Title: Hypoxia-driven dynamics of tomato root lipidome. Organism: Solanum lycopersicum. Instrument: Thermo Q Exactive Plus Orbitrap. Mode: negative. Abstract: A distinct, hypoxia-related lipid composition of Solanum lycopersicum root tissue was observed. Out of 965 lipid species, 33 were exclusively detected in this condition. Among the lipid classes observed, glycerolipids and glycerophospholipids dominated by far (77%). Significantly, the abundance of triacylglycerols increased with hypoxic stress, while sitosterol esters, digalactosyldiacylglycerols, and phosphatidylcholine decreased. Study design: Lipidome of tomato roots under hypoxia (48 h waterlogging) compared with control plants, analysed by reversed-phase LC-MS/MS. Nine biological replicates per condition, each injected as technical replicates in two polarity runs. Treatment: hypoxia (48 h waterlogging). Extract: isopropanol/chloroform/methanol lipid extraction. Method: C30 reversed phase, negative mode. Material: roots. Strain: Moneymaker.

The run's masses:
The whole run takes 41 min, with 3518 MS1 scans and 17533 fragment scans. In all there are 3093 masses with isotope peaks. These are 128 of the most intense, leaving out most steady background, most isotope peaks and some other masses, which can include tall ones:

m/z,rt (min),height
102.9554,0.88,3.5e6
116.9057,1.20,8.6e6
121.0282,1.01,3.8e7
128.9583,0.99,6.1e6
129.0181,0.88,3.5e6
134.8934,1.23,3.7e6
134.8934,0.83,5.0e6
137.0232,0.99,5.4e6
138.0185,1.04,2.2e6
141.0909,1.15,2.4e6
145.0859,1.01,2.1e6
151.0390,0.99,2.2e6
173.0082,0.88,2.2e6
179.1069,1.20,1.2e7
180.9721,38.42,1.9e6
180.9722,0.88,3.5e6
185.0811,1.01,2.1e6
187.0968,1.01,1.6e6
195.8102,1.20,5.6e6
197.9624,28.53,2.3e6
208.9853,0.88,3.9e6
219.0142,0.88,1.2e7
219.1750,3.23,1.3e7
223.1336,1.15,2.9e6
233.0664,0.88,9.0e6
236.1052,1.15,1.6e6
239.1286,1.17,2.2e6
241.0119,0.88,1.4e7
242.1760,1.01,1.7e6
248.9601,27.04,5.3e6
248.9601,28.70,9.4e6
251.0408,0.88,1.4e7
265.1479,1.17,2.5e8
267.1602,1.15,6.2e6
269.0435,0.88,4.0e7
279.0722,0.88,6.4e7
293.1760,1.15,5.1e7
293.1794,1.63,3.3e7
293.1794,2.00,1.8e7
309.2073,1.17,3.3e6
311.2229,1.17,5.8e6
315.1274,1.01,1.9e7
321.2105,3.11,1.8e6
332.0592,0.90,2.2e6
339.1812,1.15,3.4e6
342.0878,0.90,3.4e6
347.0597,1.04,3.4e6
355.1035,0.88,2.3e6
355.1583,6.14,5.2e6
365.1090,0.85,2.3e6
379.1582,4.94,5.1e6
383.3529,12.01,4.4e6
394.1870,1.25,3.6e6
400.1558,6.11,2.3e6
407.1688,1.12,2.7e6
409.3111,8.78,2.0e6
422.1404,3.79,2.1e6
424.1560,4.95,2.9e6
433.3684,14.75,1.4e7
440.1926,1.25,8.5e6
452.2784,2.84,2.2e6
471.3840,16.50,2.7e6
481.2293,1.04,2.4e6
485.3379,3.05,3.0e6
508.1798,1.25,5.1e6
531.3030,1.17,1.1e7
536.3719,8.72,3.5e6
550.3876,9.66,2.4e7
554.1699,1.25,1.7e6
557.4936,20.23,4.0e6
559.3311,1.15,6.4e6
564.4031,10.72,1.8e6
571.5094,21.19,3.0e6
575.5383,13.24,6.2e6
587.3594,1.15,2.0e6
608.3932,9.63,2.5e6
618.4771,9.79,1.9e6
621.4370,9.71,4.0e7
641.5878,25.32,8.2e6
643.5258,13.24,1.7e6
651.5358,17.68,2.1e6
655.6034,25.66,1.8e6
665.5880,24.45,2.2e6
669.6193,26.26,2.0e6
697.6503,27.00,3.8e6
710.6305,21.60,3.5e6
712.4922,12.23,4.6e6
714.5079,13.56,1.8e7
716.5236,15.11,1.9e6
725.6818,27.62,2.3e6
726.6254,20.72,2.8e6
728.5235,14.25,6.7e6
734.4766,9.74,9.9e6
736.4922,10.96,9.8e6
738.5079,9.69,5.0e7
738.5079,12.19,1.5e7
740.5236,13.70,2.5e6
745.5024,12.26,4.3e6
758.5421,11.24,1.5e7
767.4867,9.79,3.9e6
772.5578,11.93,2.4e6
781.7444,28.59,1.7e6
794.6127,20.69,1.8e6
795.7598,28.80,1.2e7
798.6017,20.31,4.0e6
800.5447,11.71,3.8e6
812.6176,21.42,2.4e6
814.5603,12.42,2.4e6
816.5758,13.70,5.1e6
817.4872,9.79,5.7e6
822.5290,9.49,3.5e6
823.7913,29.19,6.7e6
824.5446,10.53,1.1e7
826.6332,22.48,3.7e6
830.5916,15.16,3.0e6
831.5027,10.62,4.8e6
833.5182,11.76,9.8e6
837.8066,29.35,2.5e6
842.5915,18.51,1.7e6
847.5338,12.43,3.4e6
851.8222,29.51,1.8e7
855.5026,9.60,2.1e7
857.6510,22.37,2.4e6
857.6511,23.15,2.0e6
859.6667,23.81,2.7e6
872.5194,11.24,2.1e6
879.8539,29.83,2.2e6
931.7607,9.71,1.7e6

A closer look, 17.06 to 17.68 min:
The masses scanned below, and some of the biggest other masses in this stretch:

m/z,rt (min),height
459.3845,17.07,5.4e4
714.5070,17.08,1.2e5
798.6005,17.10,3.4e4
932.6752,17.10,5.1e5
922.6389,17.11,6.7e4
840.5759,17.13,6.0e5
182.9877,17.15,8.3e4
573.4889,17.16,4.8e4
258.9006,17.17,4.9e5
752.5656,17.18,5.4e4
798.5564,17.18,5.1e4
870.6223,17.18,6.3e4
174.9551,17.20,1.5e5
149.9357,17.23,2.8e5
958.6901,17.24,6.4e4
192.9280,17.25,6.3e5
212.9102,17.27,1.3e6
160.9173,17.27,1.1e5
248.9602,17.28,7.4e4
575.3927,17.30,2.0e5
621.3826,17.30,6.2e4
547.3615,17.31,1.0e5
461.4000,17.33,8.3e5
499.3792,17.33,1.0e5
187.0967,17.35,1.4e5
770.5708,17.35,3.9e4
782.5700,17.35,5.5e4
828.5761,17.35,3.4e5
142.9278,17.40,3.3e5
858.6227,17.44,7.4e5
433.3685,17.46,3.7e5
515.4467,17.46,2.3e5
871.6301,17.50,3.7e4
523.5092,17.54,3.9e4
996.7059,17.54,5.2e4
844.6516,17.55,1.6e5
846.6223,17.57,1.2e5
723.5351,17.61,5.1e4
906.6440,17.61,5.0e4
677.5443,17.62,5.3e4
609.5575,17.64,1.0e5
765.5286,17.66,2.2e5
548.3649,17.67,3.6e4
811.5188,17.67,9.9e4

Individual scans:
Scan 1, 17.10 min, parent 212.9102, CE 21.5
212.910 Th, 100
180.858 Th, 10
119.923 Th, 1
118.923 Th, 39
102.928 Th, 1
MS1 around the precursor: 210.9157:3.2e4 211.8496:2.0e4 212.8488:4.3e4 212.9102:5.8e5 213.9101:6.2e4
Likely inorganic or metal-containing ion. Estimated probability 0.80.

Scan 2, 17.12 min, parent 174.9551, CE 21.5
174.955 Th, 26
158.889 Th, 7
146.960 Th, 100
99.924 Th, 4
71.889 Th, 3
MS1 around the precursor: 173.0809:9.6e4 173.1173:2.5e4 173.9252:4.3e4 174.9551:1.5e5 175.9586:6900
Likely inorganic or metal-containing ion. This scan alone may not settle the call. Estimated probability 0.78.

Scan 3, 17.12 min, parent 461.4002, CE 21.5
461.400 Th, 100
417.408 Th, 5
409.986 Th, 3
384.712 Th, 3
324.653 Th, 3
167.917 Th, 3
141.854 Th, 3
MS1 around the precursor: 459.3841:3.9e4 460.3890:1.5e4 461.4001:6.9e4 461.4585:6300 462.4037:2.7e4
Ion formula probably C30H53O3-.

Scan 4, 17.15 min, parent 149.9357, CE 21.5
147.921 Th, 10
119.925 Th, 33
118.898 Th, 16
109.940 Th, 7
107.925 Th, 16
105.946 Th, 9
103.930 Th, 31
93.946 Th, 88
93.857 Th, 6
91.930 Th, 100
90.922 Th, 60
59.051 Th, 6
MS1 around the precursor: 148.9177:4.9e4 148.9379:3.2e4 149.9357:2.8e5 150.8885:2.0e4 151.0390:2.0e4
Likely inorganic or metal-containing ion. Estimated probability 0.80.

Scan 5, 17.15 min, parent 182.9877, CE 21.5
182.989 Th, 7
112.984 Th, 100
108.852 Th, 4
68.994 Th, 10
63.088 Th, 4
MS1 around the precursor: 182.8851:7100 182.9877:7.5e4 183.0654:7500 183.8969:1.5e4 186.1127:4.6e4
Likely inorganic or metal-containing ion. Estimated probability 0.65.

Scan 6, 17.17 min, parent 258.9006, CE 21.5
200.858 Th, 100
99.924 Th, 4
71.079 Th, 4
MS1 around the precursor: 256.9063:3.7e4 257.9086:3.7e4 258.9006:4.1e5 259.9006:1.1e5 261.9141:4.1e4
Likely inorganic or metal-containing ion. This scan alone may not settle the call. Estimated probability 0.78.

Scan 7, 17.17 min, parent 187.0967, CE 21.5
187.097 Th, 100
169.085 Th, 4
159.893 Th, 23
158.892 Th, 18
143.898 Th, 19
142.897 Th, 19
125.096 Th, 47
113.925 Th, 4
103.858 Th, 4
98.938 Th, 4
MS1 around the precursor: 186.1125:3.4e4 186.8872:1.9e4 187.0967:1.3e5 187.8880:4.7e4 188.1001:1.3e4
Likely inorganic or metal-containing ion. This scan alone may not settle the call. Estimated probability 0.78.

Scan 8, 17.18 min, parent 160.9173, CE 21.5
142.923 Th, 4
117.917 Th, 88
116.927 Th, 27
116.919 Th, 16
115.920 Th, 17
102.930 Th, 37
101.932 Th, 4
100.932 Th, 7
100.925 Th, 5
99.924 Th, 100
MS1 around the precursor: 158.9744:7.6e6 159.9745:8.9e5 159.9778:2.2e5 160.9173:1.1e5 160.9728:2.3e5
Likely inorganic or metal-containing ion. Estimated probability 0.80. The spectrum may be mixed.

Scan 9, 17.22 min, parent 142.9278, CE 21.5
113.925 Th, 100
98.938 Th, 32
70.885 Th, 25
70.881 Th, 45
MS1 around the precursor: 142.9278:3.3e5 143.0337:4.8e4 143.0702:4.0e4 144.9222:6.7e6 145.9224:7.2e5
Likely inorganic or metal-containing ion. Estimated probability 0.65.

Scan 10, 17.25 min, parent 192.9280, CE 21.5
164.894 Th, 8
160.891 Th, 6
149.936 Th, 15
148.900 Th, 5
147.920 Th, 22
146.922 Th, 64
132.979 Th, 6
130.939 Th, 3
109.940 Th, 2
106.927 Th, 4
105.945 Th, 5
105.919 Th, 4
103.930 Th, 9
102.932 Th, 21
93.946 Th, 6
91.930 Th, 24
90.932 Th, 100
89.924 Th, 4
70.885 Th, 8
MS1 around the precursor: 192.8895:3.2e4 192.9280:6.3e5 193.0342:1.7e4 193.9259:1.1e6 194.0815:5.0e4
Likely inorganic or metal-containing ion. Estimated probability 0.80.

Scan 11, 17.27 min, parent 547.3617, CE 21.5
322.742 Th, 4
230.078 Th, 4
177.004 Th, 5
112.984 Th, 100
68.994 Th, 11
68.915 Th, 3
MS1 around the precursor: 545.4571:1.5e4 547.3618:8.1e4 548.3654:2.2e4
Ion formula C30H50F3O5-; adduct and structure open. Another ion of the same compound would help confirm this.

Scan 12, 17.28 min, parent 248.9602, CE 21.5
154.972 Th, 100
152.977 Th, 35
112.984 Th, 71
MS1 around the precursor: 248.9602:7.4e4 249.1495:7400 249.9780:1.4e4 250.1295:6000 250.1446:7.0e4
Likely inorganic or metal-containing ion. Estimated probability 0.80.

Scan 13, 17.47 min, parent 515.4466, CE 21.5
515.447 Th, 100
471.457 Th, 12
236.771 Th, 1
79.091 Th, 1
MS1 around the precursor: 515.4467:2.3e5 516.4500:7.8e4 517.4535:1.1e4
Ion formula C34H59O3-; adduct and structure open. Estimated probability 0.92.
Annotated peaks:
- 515.447: C34H59O3- precursor
- 471.457: C33H59O-

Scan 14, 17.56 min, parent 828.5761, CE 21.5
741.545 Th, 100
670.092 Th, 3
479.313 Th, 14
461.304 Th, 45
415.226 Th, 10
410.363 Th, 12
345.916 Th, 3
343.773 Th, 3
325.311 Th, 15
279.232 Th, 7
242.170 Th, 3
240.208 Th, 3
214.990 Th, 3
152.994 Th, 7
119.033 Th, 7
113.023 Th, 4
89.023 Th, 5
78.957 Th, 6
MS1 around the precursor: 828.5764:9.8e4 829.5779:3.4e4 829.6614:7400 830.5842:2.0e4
C45H83NO10P-; most likely C45H84NO10P as [M-H]-. No structure assigned. Estimated probability 0.98.
Annotated peaks:
- 741.545: C42H78O8P-
- 479.313: C24H48O7P-
- 461.304: C24H46O6P-
- 415.226: C28H31O3-
- 410.363: C25H48NO3-
- 325.311: C21H41O2-
- 279.232: C18H31O2-

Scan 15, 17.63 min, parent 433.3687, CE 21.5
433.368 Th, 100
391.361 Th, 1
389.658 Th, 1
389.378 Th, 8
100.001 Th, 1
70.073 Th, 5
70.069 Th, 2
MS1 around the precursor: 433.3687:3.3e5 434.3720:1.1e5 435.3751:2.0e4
C28H49O3-; most likely C28H50O3 as [M-H]-. No structure assigned. Estimated probability 0.93.
Annotated peaks:
- 433.368: C28H49O3- precursor
- 389.378: C27H49O-
Chance of each structure for C28H50O3 [M-H]-:
- 4-hydroxy-6-tricosylpyran-2-one, CCCCCCCCCCCCCCCCCCCCCCCc1cc(O)cc(=O)o1, p=25%
- CCCCCCCCCCCCCCCCCCCCCCCCC1=CC(=O)OC1=O (in silico), p=3%
- not listed, p=72%

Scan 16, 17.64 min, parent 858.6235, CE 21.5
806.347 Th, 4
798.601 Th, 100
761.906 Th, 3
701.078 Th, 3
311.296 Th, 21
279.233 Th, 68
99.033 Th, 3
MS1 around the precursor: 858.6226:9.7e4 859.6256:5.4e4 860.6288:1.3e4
Lipid: PC 18:2_20:0 (C46H88NO8P, [M+HCOO]-). Double-bond positions are not determined.
Annotated peaks:
- 798.601: C45H85NO8P-
- 279.233: C18H31O2-

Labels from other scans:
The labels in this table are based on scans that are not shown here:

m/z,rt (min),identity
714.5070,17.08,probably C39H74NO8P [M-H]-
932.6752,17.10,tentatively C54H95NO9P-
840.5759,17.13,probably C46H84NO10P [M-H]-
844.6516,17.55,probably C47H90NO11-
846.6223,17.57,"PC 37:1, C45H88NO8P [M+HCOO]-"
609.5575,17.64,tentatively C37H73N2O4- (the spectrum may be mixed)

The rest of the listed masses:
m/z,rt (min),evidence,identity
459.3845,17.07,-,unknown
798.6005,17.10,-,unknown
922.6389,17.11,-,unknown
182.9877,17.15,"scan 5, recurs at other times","probably an inorganic or metal-containing ion (perhaps background, or a peak's tail)"
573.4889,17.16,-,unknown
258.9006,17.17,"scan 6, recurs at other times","probably an inorganic or metal-containing ion (perhaps background, or a peak's tail)"
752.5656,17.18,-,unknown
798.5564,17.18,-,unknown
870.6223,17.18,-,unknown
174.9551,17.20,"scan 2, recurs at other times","probably an inorganic or metal-containing ion (perhaps background, or a peak's tail)"
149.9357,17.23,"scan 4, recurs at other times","probably an inorganic or metal-containing ion (perhaps background, or a peak's tail)"
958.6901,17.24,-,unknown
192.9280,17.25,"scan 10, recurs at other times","probably an inorganic or metal-containing ion (perhaps background, or a peak's tail)"
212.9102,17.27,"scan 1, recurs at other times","probably an inorganic or metal-containing ion (perhaps background, or a peak's tail)"
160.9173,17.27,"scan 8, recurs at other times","probably an inorganic or metal-containing ion (perhaps background, or a peak's tail)"
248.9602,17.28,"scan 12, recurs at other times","probably an inorganic or metal-containing ion (perhaps background, or a peak's tail)"
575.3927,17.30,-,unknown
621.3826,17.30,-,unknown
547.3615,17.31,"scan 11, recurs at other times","probably C30H50F3O5- (perhaps background, or a peak's tail)"
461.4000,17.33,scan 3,tentatively C30H53O3-
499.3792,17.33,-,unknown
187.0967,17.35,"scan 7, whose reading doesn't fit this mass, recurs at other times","unknown (perhaps background, or a peak's tail)"
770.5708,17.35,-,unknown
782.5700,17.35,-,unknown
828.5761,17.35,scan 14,probably C45H84NO10P [M-H]-
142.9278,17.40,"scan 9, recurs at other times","probably an inorganic or metal-containing ion (perhaps background, or a peak's tail)"
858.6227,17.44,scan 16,"PC 18:2_20:0, C46H88NO8P [M+HCOO]-"
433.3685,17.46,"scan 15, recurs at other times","probably C28H50O3 [M-H]- (perhaps background, or a peak's tail)"
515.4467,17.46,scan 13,C34H59O3-
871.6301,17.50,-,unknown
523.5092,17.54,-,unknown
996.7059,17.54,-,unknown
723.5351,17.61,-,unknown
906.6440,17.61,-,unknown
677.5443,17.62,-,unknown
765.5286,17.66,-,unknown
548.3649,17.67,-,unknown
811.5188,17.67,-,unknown